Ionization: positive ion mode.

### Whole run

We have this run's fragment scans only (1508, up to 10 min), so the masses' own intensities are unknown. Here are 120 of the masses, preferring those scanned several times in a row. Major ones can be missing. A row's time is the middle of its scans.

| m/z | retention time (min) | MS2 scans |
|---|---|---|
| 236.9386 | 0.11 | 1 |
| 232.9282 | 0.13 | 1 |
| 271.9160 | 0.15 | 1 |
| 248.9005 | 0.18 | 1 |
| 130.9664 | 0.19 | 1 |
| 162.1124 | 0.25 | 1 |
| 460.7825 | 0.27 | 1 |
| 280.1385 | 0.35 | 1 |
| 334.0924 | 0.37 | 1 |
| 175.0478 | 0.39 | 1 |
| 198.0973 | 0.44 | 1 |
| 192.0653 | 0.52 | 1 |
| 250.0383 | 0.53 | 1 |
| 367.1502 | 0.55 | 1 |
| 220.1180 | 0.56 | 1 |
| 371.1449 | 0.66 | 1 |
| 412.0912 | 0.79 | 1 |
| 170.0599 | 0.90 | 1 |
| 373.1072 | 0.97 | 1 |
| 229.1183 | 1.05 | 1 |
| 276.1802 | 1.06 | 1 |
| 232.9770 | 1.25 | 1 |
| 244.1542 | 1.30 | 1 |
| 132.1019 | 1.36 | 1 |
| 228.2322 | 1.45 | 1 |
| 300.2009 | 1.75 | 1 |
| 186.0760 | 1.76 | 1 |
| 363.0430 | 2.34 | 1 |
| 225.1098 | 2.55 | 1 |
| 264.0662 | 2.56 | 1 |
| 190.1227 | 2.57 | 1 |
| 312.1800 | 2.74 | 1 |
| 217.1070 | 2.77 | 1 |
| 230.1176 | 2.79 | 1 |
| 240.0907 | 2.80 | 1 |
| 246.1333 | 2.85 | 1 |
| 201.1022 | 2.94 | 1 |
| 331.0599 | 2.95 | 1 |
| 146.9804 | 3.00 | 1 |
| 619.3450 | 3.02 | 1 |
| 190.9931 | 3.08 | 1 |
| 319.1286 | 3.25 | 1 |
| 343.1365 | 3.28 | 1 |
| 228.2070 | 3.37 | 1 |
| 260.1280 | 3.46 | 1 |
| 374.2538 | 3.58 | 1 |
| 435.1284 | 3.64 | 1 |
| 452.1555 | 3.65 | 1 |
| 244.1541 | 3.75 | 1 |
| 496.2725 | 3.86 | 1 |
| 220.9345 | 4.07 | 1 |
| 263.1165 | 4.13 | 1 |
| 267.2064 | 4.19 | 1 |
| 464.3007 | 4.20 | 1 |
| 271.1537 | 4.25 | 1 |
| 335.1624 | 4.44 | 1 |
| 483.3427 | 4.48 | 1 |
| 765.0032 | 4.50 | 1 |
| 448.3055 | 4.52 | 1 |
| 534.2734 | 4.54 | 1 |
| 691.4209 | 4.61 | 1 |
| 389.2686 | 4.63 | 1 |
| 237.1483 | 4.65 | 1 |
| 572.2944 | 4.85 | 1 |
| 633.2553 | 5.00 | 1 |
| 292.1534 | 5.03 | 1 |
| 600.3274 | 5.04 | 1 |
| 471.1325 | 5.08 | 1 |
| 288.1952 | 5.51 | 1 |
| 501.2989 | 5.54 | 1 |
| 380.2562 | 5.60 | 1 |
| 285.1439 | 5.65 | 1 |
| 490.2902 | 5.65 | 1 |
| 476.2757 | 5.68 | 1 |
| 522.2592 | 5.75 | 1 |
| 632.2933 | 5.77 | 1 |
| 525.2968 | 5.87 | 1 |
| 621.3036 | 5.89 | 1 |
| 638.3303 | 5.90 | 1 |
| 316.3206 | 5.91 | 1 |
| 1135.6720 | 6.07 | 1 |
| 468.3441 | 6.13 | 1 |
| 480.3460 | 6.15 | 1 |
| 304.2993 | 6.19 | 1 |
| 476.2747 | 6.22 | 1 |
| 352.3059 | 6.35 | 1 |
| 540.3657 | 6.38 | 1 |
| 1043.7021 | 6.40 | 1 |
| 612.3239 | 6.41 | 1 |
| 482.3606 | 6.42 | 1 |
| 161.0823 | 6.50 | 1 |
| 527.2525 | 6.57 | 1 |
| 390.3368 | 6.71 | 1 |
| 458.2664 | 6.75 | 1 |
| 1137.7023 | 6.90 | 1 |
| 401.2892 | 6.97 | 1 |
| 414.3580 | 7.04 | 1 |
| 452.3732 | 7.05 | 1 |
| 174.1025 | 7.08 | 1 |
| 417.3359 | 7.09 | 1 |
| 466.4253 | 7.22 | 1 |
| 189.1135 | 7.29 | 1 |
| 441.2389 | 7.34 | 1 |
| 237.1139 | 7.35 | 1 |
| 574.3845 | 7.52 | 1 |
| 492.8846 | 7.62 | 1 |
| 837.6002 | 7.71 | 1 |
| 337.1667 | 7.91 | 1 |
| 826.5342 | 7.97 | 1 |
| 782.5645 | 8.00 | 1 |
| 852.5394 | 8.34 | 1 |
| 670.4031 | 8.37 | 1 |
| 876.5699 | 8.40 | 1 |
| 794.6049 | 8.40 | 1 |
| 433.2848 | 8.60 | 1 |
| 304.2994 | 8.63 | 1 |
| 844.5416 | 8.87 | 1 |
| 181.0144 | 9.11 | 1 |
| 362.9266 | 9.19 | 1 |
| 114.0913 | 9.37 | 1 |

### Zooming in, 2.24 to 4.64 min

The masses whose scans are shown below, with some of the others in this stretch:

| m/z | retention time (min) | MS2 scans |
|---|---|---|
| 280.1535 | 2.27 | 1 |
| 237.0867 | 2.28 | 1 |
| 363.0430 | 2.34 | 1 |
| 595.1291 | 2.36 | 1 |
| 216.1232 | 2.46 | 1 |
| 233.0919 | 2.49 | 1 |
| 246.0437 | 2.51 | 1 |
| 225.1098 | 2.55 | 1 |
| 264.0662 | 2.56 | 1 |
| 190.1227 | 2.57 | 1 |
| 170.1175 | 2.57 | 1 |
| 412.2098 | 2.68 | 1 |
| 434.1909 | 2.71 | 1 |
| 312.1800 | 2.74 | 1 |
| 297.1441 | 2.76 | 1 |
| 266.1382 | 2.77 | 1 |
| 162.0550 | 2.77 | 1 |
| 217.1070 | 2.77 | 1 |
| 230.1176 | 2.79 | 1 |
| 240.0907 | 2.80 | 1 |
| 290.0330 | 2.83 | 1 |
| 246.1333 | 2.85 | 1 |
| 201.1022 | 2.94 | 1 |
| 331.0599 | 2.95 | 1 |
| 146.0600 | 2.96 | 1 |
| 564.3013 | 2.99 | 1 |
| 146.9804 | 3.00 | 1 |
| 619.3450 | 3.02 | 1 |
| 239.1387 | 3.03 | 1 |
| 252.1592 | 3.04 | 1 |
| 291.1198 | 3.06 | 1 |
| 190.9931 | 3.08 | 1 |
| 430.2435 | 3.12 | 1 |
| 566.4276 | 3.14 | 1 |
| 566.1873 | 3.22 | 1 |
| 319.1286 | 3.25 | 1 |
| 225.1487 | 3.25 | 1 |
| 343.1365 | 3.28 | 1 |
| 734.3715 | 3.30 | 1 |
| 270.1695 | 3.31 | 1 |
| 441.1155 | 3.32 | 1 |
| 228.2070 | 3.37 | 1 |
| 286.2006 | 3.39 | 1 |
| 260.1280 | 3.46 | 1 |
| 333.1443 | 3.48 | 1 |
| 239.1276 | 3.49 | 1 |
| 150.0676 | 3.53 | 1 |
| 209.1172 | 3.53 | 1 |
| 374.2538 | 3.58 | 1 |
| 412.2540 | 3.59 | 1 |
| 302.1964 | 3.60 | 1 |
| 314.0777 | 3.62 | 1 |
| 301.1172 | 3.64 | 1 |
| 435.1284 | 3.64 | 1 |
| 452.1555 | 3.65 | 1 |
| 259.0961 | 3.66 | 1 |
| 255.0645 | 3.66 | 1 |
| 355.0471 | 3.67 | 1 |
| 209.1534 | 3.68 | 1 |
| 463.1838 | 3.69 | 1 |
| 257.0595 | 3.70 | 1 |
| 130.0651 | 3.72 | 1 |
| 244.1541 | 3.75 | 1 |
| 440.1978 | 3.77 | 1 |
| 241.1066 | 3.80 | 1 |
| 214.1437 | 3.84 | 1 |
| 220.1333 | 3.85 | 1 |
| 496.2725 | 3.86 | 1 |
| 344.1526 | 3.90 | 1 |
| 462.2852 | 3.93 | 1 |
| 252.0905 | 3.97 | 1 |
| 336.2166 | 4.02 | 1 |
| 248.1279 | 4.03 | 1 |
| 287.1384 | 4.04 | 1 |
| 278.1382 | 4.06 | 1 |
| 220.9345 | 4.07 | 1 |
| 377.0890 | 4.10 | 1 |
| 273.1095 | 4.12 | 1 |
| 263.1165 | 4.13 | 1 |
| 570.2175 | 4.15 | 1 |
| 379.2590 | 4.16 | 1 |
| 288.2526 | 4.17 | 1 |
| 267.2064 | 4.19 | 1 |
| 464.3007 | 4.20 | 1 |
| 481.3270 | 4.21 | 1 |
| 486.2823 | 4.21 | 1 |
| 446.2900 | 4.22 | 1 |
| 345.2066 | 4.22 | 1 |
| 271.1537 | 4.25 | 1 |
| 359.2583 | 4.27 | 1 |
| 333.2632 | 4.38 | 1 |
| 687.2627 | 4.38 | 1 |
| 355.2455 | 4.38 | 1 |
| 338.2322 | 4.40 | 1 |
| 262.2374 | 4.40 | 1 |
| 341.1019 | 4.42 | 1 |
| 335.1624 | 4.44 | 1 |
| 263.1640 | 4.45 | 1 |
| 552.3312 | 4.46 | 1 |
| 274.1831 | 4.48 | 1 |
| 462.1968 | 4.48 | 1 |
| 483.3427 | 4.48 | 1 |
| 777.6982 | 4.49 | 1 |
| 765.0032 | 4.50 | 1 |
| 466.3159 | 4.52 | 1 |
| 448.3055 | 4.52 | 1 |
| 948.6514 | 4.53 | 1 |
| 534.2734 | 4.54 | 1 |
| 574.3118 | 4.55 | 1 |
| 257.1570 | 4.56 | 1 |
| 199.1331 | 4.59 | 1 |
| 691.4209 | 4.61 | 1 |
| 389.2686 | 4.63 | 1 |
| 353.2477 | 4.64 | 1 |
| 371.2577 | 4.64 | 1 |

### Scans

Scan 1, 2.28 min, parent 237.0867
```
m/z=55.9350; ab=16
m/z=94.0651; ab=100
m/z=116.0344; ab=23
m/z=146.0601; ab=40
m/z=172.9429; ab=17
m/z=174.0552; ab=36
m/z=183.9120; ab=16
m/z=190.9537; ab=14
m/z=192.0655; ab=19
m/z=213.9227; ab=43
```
Tentative composition C11H13N2O4+. Another ion of the same compound would help confirm this.
Peaks:
  94.0651 = C6H8N+
  116.0344 = C4H6NO3+
  146.0601 = C9H8NO+ (C2H5NO3 lost)
  174.0552 = C10H8NO2+ (CH5NO2 lost)
  192.0655 = C10H10NO3+ (CH3NO lost)

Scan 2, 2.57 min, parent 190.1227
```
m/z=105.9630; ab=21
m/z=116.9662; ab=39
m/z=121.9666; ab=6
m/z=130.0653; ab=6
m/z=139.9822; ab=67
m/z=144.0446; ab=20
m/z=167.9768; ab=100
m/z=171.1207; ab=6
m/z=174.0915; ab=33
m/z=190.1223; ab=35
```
Tentative composition C12H16NO+. Another ion of the same compound would help confirm this. Much of the strong signal is not assigned to this ion.

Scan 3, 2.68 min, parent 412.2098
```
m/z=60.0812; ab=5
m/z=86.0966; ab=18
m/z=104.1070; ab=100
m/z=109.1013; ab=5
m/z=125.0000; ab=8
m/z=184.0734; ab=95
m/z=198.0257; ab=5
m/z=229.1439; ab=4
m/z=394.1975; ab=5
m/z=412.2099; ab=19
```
Tentatively the lipid LPC 9:1;O (C17H34NO8P, [M+H]+).
Peaks:
  60.0812 = C3H10N+
  86.0966 = C5H12N+
  104.1070 = C5H14NO+
  109.1013 = C8H13+
  125.0000 = C2H6O4P+
  184.0734 = C5H15NO4P+
  412.2099 = C17H35NO8P+ precursor

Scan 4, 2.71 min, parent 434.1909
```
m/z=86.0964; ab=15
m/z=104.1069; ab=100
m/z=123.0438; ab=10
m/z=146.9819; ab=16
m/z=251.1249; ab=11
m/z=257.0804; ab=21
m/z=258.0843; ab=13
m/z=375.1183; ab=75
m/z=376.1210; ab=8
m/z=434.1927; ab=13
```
Elutes with scan 3, and together they fit one molecule, C17H34NO8P, as [M+H]+ there and [M+Na]+ here. Tentatively the lipid LPC 9:1;O (C17H34NO8P, [M+Na]+).
Peaks:
  86.0964 = C5H12N+
  104.1069 = C5H14NO+
  123.0438 = C7H7O2+
  146.9819 = C2H5NaO4P+
  251.1249 = C12H20NaO4+
  375.1183 = C14H25NaO8P+ (C3H9N lost)
  434.1927 = C17H34NNaO8P+ precursor

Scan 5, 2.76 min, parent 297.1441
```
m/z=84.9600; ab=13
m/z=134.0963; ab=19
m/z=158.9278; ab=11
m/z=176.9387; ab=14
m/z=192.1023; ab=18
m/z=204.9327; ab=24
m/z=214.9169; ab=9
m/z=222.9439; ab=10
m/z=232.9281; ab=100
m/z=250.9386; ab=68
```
Tentative composition C14H21N2O5+. The call may need more than this one scan. Much of the strong signal is not assigned to this ion.

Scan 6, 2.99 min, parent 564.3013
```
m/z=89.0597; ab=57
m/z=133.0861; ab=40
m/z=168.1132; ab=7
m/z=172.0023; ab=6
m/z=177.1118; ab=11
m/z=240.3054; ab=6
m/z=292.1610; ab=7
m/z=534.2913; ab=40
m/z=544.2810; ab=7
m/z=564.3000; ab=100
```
Mass differences fit CH2O to 534.2913. Small ions: 168.1132 C8H14N3O+, 133.0861 C6H13O3+, 89.0597 C4H9O2+. No formula scored well. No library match.

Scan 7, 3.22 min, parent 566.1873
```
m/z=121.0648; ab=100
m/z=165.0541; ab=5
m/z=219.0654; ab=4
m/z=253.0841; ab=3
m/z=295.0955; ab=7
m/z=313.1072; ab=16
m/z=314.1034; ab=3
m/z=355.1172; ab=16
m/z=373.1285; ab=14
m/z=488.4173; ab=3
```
Ranked ion formulas (unconfirmed): C26H32NO13+ 0.82. If right, neutral C26H28O13, [M+NH4]+. If C26H32NO13+: assigned ions: 373.1285 C20H21O7+, 355.1172 C20H19O6+, 313.1072 C18H17O5+, 295.0955 C18H15O4+, 165.0541 C9H9O3+, 121.0648 C8H9O+. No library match.

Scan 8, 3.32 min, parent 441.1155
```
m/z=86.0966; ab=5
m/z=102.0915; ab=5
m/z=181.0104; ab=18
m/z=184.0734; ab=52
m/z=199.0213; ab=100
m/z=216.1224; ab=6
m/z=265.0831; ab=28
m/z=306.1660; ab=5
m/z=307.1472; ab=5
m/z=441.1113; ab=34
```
Mass differences fit C6H8O6 to 265.0831. Small ions: 102.0915 C5H12NO+. No formula scored well. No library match.

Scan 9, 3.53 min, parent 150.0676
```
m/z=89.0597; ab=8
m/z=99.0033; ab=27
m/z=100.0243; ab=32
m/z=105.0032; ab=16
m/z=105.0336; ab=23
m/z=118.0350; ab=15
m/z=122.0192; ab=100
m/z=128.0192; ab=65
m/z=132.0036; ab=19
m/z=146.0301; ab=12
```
No formula scored well. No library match.

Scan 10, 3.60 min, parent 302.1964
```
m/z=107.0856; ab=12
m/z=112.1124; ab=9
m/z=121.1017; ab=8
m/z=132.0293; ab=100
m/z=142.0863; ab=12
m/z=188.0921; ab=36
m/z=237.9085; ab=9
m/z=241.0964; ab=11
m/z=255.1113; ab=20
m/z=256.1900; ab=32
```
Likely formula C15H27NO5 ([M+H]+, ion C15H28NO5+). Class: Carboxylic acids and derivatives. A better scan would help confirm this.
Peaks:
  107.0856 = C8H11+
  112.1124 = C7H14N+
  121.1017 = C9H13+
  132.0293 = C4H6NO4+
  142.0863 = C7H12NO2+
  188.0921 = C8H14NO4+
  256.1900 = C14H26NO3+ (CH2O2 lost)

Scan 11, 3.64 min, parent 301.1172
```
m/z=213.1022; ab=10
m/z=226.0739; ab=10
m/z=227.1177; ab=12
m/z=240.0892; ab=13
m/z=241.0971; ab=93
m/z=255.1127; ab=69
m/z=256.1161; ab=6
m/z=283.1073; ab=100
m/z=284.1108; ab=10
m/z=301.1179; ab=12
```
Likely formula C16H16N2O4 ([M+H]+, ion C16H17N2O4+).
Peaks:
  213.1022 = C13H13N2O+ (C3H4O3 lost)
  226.0739 = C13H10N2O2+•
  227.1177 = C14H15N2O+ (C2H2O3 lost)
  240.0892 = C14H12N2O2+•
  241.0971 = C14H13N2O2+ (C2H4O2 lost)
  255.1127 = C15H15N2O2+ (CH2O2 lost)
  283.1073 = C16H15N2O3+ (H2O lost)
  301.1179 = C16H17N2O4+ precursor
Possible structures for C16H16N2O4 [M+H]+ (probability):
  C=CC1=C(C)C(=CC2=NC(=O)C(CCC(=O)O)=C2C)NC1=O 0.16
  other 0.84

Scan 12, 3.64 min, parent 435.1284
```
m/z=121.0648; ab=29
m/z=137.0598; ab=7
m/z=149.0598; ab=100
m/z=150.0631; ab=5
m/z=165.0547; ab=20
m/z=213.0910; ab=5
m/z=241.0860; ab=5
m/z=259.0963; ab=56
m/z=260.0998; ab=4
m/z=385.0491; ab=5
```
Likely formula C21H22O10 ([M+H]+, ion C21H23O10+).
Peaks:
  121.0648 = C8H9O+
  137.0598 = C8H9O2+
  149.0598 = C9H9O2+
  165.0547 = C9H9O3+
  213.0910 = C14H13O2+
  241.0860 = C15H13O3+
  259.0963 = C15H15O4+
Possible structures for C21H22O10 [M+H]+ (probability):
  CC(C(=O)c1ccc(OC2OC(C(=O)O)C(O)C(O)C2O)cc1O)c1ccc(O)cc1 0.23
  other 0.77

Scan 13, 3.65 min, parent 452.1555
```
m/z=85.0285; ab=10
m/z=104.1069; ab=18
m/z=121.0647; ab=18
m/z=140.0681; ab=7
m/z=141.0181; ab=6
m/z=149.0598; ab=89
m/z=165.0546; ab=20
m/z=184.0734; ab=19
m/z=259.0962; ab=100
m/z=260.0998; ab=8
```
Appears at about the same time as scan 12, and the two masses fit one molecule, C21H22O10, as [M+H]+ there and [M+NH4]+ here. The ion is then C21H26NO10+.
Peaks:
  85.0285 = C4H5O2+
  121.0647 = C8H9O+
  141.0181 = C6H5O4+
  149.0598 = C9H9O2+
  165.0546 = C9H9O3+
  259.0962 = C15H15O4+
Possible structures for C21H22O10 [M+NH4]+ (probability):
  CC(C(=O)c1ccc(OC2OC(C(=O)O)C(O)C(O)C2O)cc1O)c1ccc(O)cc1 0.16
  O=C(CCc1ccccc1O)c1cc(O)ccc1OC1OC(C(=O)O)C(O)C(O)C1O 0.05
  O=C(CCc1ccccc1O)c1cc(OC2OC(C(=O)O)C(O)C(O)C2O)ccc1O 0.04
  other 0.75

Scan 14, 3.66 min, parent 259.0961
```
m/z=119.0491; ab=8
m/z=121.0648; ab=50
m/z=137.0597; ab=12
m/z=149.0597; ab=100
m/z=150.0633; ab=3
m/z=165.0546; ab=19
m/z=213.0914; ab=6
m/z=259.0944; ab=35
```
Ion formula C15H15O4+; adduct and structure open.
Peaks:
  119.0491 = C8H7O+
  121.0648 = C8H9O+
  137.0597 = C8H9O2+
  149.0597 = C9H9O2+
  165.0546 = C9H9O3+ (C6H6O lost)
  213.0914 = C14H13O2+ (CH2O2 lost)
  259.0944 = C15H15O4+ precursor

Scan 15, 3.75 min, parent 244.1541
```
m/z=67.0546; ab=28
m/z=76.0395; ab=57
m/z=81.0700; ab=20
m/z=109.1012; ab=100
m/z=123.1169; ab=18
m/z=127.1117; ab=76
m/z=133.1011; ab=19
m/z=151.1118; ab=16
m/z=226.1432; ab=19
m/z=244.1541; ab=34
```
Ion formula C12H22NO4+; adduct and structure open. Class: Carboxylic acids and derivatives.
Peaks:
  67.0546 = C5H7+
  76.0395 = C2H6NO2+
  81.0700 = C6H9+
  109.1012 = C8H13+
  123.1169 = C9H15+
  127.1117 = C8H15O+
  133.1011 = C10H13+
  151.1118 = C10H15O+ (C2H7NO3 lost)
  226.1432 = C12H20NO3+ (H2O lost)
  244.1541 = C12H22NO4+ precursor

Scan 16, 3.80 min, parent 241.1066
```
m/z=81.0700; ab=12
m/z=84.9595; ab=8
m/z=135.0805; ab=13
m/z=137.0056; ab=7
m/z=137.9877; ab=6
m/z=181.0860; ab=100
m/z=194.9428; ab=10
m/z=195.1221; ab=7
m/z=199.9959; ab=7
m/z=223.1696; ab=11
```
Likely formula C12H16O5 ([M+H]+, ion C12H17O5+).
Peaks:
  81.0700 = C6H9+
  135.0805 = C9H11O+
  181.0860 = C10H13O3+ (C2H4O2 lost)

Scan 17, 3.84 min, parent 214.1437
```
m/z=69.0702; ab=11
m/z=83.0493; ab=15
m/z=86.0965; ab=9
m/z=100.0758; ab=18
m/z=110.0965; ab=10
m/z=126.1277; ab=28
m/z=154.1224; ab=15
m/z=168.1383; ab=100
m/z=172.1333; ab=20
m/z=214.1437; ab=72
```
Likely formula C11H19NO3 ([M+H]+, ion C11H20NO3+). Class: Carboxylic acids and derivatives.
Peaks:
  69.0702 = C5H9+
  83.0493 = C5H7O+
  86.0965 = C5H12N+
  100.0758 = C5H10NO+
  110.0965 = C7H12N+
  126.1277 = C8H16N+ (C3H4O3 lost)
  154.1224 = C9H16NO+ (C2H4O2 lost)
  168.1383 = C10H18NO+ (CH2O2 lost)
  172.1333 = C9H18NO2+ (C2H2O lost)
  214.1437 = C11H20NO3+ precursor
Possible structures for C11H19NO3 [M+H]+ (probability):
  4-methyl-2-[[(Z)-4-oxopent-2-en-2-yl]amino]pentanoic acid, CC(=O)C=C(C)NC(CC(C)C)C(=O)O 0.30
  CCC(C)C(NC(C)=CC(C)=O)C(=O)O (in silico) 0.03
  other 0.67

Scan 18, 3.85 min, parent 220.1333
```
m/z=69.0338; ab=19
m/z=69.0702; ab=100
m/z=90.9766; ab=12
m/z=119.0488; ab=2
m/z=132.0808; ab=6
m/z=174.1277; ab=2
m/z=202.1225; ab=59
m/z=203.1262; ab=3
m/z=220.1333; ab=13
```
Likely formula C13H17NO2 ([M+H]+, ion C13H18NO2+).
Peaks:
  69.0338 = C4H5O+
  69.0702 = C5H9+
  132.0808 = C9H10N+ (C4H8O2 lost)
  202.1225 = C13H16NO+ (H2O lost)
  220.1333 = C13H18NO2+ precursor

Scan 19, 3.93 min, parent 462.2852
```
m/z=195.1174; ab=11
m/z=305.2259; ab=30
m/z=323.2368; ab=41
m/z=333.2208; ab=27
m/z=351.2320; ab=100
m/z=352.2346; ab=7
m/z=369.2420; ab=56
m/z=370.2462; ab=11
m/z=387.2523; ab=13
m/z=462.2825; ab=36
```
Ion formula C26H40NO6+; adduct and structure open. Class: Steroids and steroid derivatives.
Peaks:
  195.1174 = C15H15+
  305.2259 = C23H29+
  323.2368 = C23H31O+
  333.2208 = C24H29O+
  351.2320 = C24H31O2+
  369.2420 = C24H33O3+ (C2H7NO3 lost)
  387.2523 = C24H35O4+ (C2H5NO2 lost)
  462.2825 = C26H40NO6+ precursor

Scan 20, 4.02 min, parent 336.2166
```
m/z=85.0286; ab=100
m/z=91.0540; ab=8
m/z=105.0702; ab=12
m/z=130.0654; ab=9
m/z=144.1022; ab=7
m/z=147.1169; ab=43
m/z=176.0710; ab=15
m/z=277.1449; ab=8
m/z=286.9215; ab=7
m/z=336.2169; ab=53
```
Ion formula C19H30NO4+; adduct and structure open.
Peaks:
  85.0286 = C4H5O2+
  91.0540 = C7H7+
  105.0702 = C8H9+
  130.0654 = C9H8N+
  144.1022 = C7H14NO2+
  147.1169 = C11H15+
  176.0710 = C10H10NO2+
  336.2169 = C19H30NO4+ precursor

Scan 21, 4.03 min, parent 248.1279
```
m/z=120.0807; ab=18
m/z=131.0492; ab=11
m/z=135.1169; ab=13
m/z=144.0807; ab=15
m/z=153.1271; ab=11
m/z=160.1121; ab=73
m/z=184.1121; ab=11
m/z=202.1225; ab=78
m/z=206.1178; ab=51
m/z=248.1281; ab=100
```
Likely formula C14H17NO3 ([M+H]+, ion C14H18NO3+).
Peaks:
  120.0807 = C8H10N+
  131.0492 = C9H7O+
  135.1169 = C10H15+
  144.0807 = C10H10N+
  160.1121 = C11H14N+ (C3H4O3 lost)
  184.1121 = C13H14N+ (CH2O2 + H2O lost)
  202.1225 = C13H16NO+ (CH2O2 lost)
  206.1178 = C12H16NO2+ (C2H2O lost)
  248.1281 = C14H18NO3+ precursor
Possible structures for C14H17NO3 [M+H]+ (probability):
  2-(4-oxopent-2-en-2-ylamino)-3-phenylpropanoic acid, CC(=O)C=C(C)NC(Cc1ccccc1)C(=O)O 0.44
  other 0.56

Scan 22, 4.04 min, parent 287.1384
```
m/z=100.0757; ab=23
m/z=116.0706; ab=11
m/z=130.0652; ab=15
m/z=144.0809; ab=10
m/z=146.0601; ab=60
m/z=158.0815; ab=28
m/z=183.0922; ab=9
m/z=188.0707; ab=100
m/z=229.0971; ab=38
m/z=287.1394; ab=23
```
Likely formula C16H18N2O3 ([M+H]+, ion C16H19N2O3+).
Peaks:
  100.0757 = C5H10NO+
  116.0706 = C5H10NO2+
  130.0652 = C9H8N+
  144.0809 = C10H10N+
  146.0601 = C9H8NO+
  158.0815 = C7H12NO3+
  183.0922 = C12H11N2+
  188.0707 = C11H10NO2+ (C5H9NO lost)
  229.0971 = C13H13N2O2+ (C3H6O lost)
  287.1394 = C16H19N2O3+ precursor
Possible structures for C16H18N2O3 [M+H]+ (probability):
  CC(=O)C=C(C)NC(Cc1c[nH]c2ccccc12)C(=O)O 0.49
  other 0.51

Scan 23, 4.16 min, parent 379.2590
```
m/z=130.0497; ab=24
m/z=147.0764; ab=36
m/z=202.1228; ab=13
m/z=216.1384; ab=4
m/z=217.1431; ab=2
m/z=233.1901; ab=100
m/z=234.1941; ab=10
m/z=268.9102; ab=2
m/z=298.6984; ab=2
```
C21H35N2O4+ fits the precursor's mass; [M+H]+ of C21H34N2O4. Structure not assigned.
Peaks:
  130.0497 = C5H8NO3+
  147.0764 = C5H11N2O3+
  202.1228 = C13H16NO+
  216.1384 = C14H18NO+
  233.1901 = C16H25O+

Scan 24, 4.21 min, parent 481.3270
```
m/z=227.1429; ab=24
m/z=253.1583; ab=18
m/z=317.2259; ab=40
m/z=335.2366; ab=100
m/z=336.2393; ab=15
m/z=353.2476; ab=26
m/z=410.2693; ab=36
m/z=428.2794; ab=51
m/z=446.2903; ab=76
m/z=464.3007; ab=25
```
Tentatively 7-oxo-glycodeoxycholate, CC(CCC(=O)NCC(=O)O)C1CCC2C3C(=O)CC4CC(O)CCC4(C)C3CC(O)C12C (C26H41NO6, [M+NH4]+).
Peaks:
  227.1429 = C16H19O+
  253.1583 = C18H21O+
  317.2259 = C24H29+
  335.2366 = C24H31O+
  353.2476 = C24H33O2+
  410.2693 = C26H36NO3+
  428.2794 = C26H38NO4+ (2 H2O + NH3 lost)
  446.2903 = C26H40NO5+ (H2O + NH3 lost)
  464.3007 = C26H42NO6+ (NH3 lost)
Possible structures for C26H41NO6 [M+NH4]+ (probability):
  7-oxo-glycodeoxycholate, CC(CCC(=O)NCC(=O)O)C1CCC2C3C(=O)CC4CC(O)CCC4(C)C3CC(O)C12C 0.61
  other 0.39

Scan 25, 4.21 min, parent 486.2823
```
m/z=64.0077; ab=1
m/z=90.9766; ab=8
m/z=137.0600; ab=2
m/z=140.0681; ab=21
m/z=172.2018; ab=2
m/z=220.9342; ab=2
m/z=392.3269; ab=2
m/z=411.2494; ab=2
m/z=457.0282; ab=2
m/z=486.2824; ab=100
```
Comes out with scan 24, and the two masses fit one molecule, C26H41NO6, as [M+NH4]+ there and [M+Na]+ here. The ion is then C26H41NNaO6+.
Peaks:
  137.0600 = C8H9O2+
  140.0681 = C5H11NNaO2+
  411.2494 = C24H36NaO4+ (C2H5NO2 lost)
  486.2824 = C26H41NNaO6+ precursor

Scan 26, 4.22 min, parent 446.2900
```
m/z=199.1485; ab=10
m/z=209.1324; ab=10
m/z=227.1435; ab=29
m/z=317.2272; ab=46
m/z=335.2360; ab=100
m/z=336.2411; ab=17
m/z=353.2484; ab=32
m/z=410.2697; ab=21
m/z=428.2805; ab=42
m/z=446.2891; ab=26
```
Comes out with scan 24, and together they fit one molecule, C26H41NO6, as [M+NH4]+ there and [M+H-H2O]+ here. So this ion is probably C26H40NO5+.
Peaks:
  199.1485 = C15H19+
  209.1324 = C16H17+
  227.1435 = C16H19O+
  317.2272 = C24H29+
  335.2360 = C24H31O+
  353.2484 = C24H33O2+ (C2H7NO3 lost)
  410.2697 = C26H36NO3+ (2 H2O lost)
  428.2805 = C26H38NO4+ (H2O lost)
  446.2891 = C26H40NO5+ precursor

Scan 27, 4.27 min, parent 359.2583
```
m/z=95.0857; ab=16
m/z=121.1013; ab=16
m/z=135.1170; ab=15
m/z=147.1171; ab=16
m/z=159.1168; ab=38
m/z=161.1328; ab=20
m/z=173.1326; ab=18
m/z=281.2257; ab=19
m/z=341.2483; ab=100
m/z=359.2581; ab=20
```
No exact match. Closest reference: Muricholic acid, CC(CCC(=O)O)C1CCC2C3C(O)C(O)C4CC(O)CCC4(C)C3CCC12C ([M+H-2H2O]+ 373.2737), shifted by -14.0157 (-CH2). Ion formula C23H35O3+. Treat the relationship as a lead only.
Peaks:
  95.0857 = C7H11+
  121.1013 = C9H13+
  135.1170 = C10H15+
  147.1171 = C11H15+
  159.1168 = C12H15+
  161.1328 = C12H17+
  173.1326 = C13H17+
  341.2483 = C23H33O2+ (H2O lost)
  359.2581 = C23H35O3+ precursor

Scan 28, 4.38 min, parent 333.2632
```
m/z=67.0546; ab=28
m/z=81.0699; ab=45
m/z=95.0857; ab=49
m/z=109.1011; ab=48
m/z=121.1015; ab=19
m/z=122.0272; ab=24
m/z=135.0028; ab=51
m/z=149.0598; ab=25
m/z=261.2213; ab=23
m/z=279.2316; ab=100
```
Likely formula C18H36O5 ([M+H]+, ion C18H37O5+). Class: Fatty Acyls.
Peaks:
  67.0546 = C5H7+
  81.0699 = C6H9+
  95.0857 = C7H11+
  109.1011 = C8H13+
  121.1015 = C9H13+
  261.2213 = C18H29O+
  279.2316 = C18H31O2+ (3 H2O lost)

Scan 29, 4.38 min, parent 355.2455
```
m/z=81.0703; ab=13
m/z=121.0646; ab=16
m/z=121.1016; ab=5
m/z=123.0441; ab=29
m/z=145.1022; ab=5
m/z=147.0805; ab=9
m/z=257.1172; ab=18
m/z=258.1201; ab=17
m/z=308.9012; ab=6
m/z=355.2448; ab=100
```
Elutes with scan 28, and together they fit one molecule, C18H36O5, as [M+H]+ there and [M+Na]+ here. The ion is then C18H36NaO5+.
Peaks:
  81.0703 = C6H9+
  121.0646 = C8H9O+
  121.1016 = C9H13+
  123.0441 = C7H7O2+
  145.1022 = C11H13+
  147.0805 = C10H11O+
  355.2448 = C18H36NaO5+ precursor

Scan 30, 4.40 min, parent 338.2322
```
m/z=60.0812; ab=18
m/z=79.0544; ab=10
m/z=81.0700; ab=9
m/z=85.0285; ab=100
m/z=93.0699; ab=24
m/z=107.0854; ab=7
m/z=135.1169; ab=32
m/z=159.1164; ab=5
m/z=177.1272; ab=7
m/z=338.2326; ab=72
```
Ion formula C19H32NO4+; adduct and structure open.
Peaks:
  60.0812 = C3H10N+
  79.0544 = C6H7+
  81.0700 = C6H9+
  85.0285 = C4H5O2+
  93.0699 = C7H9+
  107.0854 = C8H11+
  135.1169 = C10H15+
  159.1164 = C12H15+
  177.1272 = C12H17O+
  338.2326 = C19H32NO4+ precursor

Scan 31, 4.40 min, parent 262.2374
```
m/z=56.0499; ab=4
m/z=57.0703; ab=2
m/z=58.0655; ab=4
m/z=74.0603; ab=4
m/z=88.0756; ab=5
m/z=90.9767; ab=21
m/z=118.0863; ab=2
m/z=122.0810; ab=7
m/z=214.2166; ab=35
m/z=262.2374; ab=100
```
Ion formula C14H32NO3+; adduct and structure open.
Peaks:
  56.0499 = C3H6N+
  57.0703 = C4H9+
  58.0655 = C3H8N+
  74.0603 = C3H8NO+
  88.0756 = C4H10NO+
  118.0863 = C5H12NO2+
  122.0810 = C4H12NO3+
  214.2166 = C13H28NO+ (CH4O2 lost)
  262.2374 = C14H32NO3+ precursor
Possible structures for C14H32NO3 [M]+ (probability):
  CCCCCCCCCC[N+](O)(CCO)CCO (in silico) 0.15
  other 0.85

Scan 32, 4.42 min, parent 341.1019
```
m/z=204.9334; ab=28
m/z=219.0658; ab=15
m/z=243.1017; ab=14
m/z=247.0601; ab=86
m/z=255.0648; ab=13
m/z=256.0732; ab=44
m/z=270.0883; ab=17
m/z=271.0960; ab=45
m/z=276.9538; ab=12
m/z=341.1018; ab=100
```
Tentative composition C19H17O6+.
Peaks:
  219.0658 = C12H11O4+
  243.1017 = C15H15O3+ (C4H2O3 lost)
  247.0601 = C13H11O5+ (C6H6O lost)
  255.0648 = C15H11O4+ (C4H6O2 lost)
  256.0732 = C15H12O4+•
  270.0883 = C16H14O4+•
  271.0960 = C16H15O4+ (C3H2O2 lost)
  341.1018 = C19H17O6+ precursor

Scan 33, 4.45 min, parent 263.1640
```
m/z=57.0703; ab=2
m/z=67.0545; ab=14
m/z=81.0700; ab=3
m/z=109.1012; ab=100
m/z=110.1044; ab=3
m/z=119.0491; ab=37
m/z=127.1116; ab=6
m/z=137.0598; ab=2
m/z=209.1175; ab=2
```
Tentative composition C16H23O3+.
Peaks:
  67.0545 = C5H7+
  109.1012 = C8H13+
  119.0491 = C8H7O+
  127.1116 = C8H15O+

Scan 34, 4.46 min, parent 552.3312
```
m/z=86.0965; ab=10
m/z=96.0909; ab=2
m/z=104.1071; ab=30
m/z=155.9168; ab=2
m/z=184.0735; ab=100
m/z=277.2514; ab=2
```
Tentatively the lipid LPC 18:2;O2 (C26H50NO9P, [M+H]+).
Peaks:
  86.0965 = C5H12N+
  104.1071 = C5H14NO+
  184.0735 = C5H15NO4P+

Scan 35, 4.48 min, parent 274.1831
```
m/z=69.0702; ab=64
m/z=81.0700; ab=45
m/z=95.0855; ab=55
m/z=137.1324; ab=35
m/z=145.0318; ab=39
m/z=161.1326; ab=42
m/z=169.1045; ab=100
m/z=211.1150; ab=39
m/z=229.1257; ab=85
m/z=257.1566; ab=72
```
Ion formula C14H28NO2S+; adduct and structure open.
Peaks:
  69.0702 = C5H9+
  81.0700 = C6H9+
  95.0855 = C7H11+
  137.1324 = C10H17+
  145.0318 = C6H9O2S+
  161.1326 = C12H17+
  169.1045 = C10H17S+
  211.1150 = C12H19OS+
  229.1257 = C12H21O2S+ (C2H7N lost)
  257.1566 = C14H25O2S+ (NH3 lost)

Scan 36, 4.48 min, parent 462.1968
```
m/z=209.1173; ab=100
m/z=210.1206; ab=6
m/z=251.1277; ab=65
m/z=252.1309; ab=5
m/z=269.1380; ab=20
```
Likely formula C20H28O11 ([M+NH4]+, ion C20H32NO11+).
Peaks:
  209.1173 = C12H17O3+
  251.1277 = C14H19O4+
  269.1380 = C14H21O5+

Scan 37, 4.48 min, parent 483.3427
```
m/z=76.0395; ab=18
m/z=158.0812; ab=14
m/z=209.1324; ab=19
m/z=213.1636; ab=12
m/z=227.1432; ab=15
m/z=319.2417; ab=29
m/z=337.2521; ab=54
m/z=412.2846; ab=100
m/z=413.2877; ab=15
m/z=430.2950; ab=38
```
[M+NH4]+, C26H43NO6, CC(CCC(=O)NCC(=O)O)C1CCC2C3C(O)CC4CC(O)CCC4(C)C3CC(O)C12C, glycocholic acid [level 2] A positional isomer or stereoisomer could give the same spectrum.
Peaks:
  76.0395 = C2H6NO2+
  158.0812 = C7H12NO3+ (*C(C)CCC(=O)NCC(=O)O)
  209.1324 = C16H17+
  213.1636 = C16H21+
  227.1432 = C16H19O+
  319.2417 = C24H31+
  337.2521 = C24H33O+
  412.2846 = C26H38NO3+
  430.2950 = C26H40NO4+ (2 H2O + NH3 lost)

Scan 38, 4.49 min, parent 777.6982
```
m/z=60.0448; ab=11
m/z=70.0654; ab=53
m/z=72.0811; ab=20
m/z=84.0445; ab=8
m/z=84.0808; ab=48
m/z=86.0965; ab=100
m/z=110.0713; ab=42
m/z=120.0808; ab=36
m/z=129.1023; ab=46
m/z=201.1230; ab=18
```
Small ions: 129.1023 C6H13N2O+, 120.0808 C8H10N+, 110.0713 C5H8N3+, 86.0965 C5H12N+, 84.0808 C5H10N+, 84.0445 C4H6NO+, 72.0811 C4H10N+, 70.0654 C4H8N+, 60.0448 C2H6NO+. No formula scored well. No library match.

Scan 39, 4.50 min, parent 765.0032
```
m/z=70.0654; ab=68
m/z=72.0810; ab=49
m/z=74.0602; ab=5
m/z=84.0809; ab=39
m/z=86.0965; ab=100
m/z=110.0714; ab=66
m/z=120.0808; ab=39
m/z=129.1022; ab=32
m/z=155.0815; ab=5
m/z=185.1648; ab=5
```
Small ions: 129.1022 C6H13N2O+, 120.0808 C8H10N+, 110.0714 C5H8N3+, 86.0965 C5H12N+, 84.0809 C5H10N+, 74.0602 C3H8NO+, 72.0810 C4H10N+, 70.0654 C4H8N+. No formula scored well. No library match.

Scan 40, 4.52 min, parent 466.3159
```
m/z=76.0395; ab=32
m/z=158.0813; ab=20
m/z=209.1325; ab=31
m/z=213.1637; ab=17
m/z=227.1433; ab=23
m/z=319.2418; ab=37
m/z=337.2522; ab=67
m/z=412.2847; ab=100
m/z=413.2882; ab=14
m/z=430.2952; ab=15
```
Comes out with scan 37, and together they fit one molecule, C26H43NO6, as [M+NH4]+ there and [M+H]+ here. Neutral formula C26H43NO6 ([M+H]+); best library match glycocholic acid, SMILES CC(CCC(=O)NCC(=O)O)C1CCC2C3C(O)CC4CC(O)CCC4(C)C3CC(O)C12C.
Peaks:
  76.0395 = C2H6NO2+
  158.0813 = C7H12NO3+ (*C(C)CCC(=O)NCC(=O)O)
  209.1325 = C16H17+
  213.1637 = C16H21+
  227.1433 = C16H19O+
  319.2418 = C24H31+
  337.2522 = C24H33O+
  412.2847 = C26H38NO3+ (3 H2O lost)
  430.2952 = C26H40NO4+ (2 H2O lost)

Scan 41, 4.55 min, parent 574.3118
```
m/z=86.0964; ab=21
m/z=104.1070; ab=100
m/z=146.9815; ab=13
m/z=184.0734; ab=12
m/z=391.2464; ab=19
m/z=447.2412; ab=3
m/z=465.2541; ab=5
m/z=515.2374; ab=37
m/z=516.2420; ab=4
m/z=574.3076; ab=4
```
Tentatively the lipid LPC 18:2;O2 (C26H50NO9P, [M+Na]+).
Peaks:
  86.0964 = C5H12N+
  104.1070 = C5H14NO+
  146.9815 = C2H5NaO4P+
  391.2464 = C21H36NaO5+
  515.2374 = C23H41NaO9P+ (C3H9N lost)
  574.3076 = C26H50NNaO9P+ precursor

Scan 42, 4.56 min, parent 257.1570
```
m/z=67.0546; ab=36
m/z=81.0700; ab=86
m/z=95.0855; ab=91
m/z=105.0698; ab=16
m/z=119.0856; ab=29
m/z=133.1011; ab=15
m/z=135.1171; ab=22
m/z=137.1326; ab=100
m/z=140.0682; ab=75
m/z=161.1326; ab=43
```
Tentative composition C14H25O2S+.
Peaks:
  67.0546 = C5H7+
  81.0700 = C6H9+
  95.0855 = C7H11+
  105.0698 = C8H9+
  119.0856 = C9H11+
  133.1011 = C10H13+
  135.1171 = C10H15+
  137.1326 = C10H17+
  161.1326 = C12H17+

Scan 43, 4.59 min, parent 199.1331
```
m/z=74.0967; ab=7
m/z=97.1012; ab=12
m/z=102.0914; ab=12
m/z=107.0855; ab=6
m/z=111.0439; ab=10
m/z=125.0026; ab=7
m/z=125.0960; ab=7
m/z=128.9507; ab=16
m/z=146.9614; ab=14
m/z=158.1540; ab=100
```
Ion formula C11H19O3+; adduct and structure open. A better scan would help confirm this. Much of the strong signal is not assigned to this ion.

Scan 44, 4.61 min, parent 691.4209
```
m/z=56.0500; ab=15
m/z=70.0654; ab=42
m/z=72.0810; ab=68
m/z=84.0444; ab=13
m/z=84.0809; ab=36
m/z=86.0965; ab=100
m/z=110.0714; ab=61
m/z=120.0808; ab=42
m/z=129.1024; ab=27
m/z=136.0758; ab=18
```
Small ions: 136.0758 C8H10NO+, 129.1024 C6H13N2O+, 120.0808 C8H10N+, 110.0714 C5H8N3+, 86.0965 C5H12N+, 84.0809 C5H10N+, 84.0444 C4H6NO+, 72.0810 C4H10N+, 70.0654 C4H8N+, 56.0500 C3H6N+. No formula scored well. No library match.

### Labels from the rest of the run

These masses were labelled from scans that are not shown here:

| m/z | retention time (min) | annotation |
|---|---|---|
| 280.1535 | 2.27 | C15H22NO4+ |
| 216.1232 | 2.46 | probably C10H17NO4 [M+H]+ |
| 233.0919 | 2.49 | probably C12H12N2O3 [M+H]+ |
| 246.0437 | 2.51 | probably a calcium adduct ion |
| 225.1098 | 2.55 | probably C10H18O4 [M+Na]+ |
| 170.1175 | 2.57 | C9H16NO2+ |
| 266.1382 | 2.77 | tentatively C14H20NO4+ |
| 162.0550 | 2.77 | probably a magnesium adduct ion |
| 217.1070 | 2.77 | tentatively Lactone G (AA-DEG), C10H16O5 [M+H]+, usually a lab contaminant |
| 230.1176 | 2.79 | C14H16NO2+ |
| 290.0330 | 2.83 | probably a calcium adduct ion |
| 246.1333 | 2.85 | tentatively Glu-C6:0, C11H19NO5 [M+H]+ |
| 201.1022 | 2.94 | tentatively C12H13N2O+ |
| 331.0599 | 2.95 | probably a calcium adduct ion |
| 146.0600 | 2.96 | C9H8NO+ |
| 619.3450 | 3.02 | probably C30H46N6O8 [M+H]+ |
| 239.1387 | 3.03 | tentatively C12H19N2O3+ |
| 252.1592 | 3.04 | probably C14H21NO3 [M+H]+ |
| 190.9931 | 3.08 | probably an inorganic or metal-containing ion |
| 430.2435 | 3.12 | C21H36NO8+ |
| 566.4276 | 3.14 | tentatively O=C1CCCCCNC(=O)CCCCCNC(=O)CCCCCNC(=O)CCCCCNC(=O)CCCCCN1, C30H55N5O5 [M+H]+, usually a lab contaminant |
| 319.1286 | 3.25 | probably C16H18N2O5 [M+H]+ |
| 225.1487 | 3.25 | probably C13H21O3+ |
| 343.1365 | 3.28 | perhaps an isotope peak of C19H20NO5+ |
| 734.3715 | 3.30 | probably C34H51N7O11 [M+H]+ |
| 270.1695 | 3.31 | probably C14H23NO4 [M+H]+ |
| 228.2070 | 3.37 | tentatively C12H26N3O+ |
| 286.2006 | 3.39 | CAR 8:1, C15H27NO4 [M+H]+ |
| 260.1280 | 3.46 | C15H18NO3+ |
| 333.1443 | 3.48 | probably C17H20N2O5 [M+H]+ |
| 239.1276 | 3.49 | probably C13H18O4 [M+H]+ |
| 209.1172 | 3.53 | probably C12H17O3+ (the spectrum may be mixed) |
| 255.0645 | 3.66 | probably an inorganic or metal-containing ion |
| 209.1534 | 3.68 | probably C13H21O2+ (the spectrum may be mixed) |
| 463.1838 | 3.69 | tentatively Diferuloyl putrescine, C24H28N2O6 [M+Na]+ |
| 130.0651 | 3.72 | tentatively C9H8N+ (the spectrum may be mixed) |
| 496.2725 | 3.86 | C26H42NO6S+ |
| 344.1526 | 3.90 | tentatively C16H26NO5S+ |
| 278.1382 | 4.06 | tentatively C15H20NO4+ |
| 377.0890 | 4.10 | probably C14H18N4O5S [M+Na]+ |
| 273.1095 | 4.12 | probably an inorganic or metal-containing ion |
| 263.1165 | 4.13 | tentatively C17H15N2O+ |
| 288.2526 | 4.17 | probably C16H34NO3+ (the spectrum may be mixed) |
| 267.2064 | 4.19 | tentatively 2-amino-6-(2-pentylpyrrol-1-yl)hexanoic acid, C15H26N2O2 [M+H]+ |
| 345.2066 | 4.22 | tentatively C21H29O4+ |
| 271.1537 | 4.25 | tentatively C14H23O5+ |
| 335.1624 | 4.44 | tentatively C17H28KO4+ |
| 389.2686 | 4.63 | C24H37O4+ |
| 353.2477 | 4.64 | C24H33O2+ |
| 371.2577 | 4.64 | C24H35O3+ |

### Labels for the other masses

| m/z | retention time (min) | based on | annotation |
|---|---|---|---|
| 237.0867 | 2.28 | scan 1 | tentatively C11H13N2O4+ |
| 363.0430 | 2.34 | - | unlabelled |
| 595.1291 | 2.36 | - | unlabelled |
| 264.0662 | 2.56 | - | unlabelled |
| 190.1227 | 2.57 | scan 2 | tentatively C12H16NO+ (the spectrum may be mixed) |
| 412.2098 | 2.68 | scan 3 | tentatively LPC 9:1;O, C17H34NO8P [M+H]+ |
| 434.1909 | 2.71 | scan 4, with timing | probably [M+Na]+ of the molecule that gives 412.2098 (tentatively LPC 9:1;O) |
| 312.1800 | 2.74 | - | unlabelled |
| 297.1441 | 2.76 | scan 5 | tentatively C14H21N2O5+ (the spectrum may be mixed) |
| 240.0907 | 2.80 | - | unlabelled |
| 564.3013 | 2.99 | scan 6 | unlabelled |
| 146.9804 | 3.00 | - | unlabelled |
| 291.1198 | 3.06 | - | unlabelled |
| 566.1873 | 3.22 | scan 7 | unlabelled |
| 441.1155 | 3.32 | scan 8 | unlabelled |
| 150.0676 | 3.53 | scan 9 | unlabelled |
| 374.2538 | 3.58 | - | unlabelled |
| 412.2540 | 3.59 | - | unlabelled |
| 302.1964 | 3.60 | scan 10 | probably C15H27NO5 [M+H]+ |
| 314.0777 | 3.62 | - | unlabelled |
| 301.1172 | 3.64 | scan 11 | probably C16H16N2O4 [M+H]+ |
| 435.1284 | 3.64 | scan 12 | probably C21H22O10 [M+H]+ |
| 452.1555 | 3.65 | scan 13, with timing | probably [M+NH4]+ of the molecule that gives 435.1284 (C21H22O10) |
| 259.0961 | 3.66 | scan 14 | C15H15O4+ |
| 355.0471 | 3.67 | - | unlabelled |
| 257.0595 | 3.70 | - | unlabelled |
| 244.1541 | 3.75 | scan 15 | C12H22NO4+ |
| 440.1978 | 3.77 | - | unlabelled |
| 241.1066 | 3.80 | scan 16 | probably C12H16O5 [M+H]+ |
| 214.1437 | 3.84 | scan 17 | probably C11H19NO3 [M+H]+ |
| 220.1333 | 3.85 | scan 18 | probably C13H17NO2 [M+H]+ |
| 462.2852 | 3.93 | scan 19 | C26H40NO6+ |
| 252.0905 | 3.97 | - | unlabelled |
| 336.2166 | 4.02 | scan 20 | C19H30NO4+ |
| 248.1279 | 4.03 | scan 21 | probably C14H17NO3 [M+H]+ |
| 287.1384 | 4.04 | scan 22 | probably C16H18N2O3 [M+H]+ |
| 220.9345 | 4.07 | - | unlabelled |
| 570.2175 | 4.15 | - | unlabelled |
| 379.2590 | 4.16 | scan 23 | probably C21H34N2O4 [M+H]+ |
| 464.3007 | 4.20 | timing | probably [M+H]+ of the molecule that gives 481.3270 (tentatively 7-oxo-glycodeoxycholate) |
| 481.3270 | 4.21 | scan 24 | tentatively 7-oxo-glycodeoxycholate, C26H41NO6 [M+NH4]+ |
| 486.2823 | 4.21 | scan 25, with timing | probably [M+Na]+ of the molecule that gives 481.3270 (tentatively 7-oxo-glycodeoxycholate) |
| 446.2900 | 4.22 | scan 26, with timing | probably [M+H-H2O]+ of the molecule that gives 481.3270 (tentatively 7-oxo-glycodeoxycholate) |
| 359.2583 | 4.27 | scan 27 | C23H35O3+ |
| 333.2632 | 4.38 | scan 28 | probably C18H36O5 [M+H]+ |
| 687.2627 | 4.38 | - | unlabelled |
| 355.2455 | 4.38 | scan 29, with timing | probably [M+Na]+ of the molecule that gives 333.2632 (C18H36O5) |
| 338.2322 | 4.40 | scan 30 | C19H32NO4+ |
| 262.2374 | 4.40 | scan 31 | C14H32NO3+ |
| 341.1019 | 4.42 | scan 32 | tentatively C19H17O6+ |
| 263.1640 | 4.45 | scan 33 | tentatively C16H23O3+ |
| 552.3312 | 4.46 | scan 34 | tentatively LPC 18:2;O2, C26H50NO9P [M+H]+ |
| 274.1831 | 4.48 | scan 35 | C14H28NO2S+ |
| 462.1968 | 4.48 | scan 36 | probably C20H28O11 [M+NH4]+ |
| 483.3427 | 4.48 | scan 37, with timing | probably [M+NH4]+ of the molecule that gives 466.3159 (putatively glycocholic acid) |
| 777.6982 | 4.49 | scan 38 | unlabelled |
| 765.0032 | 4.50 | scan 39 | unlabelled |
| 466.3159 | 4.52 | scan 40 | putatively glycocholic acid, C26H43NO6 [M+H]+ |
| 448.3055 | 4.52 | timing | probably [M+H-H2O]+ of the molecule that gives 466.3159 (putatively glycocholic acid) |
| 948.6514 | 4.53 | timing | probably [2M+NH4]+ of the molecule that gives 466.3159 (putatively glycocholic acid) |
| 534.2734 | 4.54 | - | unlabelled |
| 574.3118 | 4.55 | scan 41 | tentatively LPC 18:2;O2, C26H50NO9P [M+Na]+ |
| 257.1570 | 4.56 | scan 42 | tentatively C14H25O2S+ |
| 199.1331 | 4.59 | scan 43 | probably C11H19O3+ (the spectrum may be mixed) |
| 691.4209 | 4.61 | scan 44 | unlabelled |

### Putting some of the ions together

- At 2.68 min, 2 masses probably come from one molecule, tentatively LPC 9:1;O (C17H34NO8P): 412.2098 [M+H]+ and 434.1909 [M+Na]+.
- At 3.64 min, 2 masses probably come from one molecule, C21H22O10: 435.1284 [M+H]+ and 452.1555 [M+NH4]+.
- At 4.21 min, 4 masses probably come from one molecule, tentatively 7-oxo-glycodeoxycholate (C26H41NO6): 481.3270 [M+NH4]+, 464.3007 [M+H]+, 486.2823 [M+Na]+ and 446.2900 [M+H-H2O]+.
- At 4.38 min, 2 masses probably come from one molecule, C18H36O5: 333.2632 [M+H]+ and 355.2455 [M+Na]+.
- At 4.52 min, 4 masses probably come from one molecule, putatively glycocholic acid (C26H43NO6): 466.3159 [M+H]+, 483.3427 [M+NH4]+, 448.3055 [M+H-H2O]+ and 948.6514 [2M+NH4]+.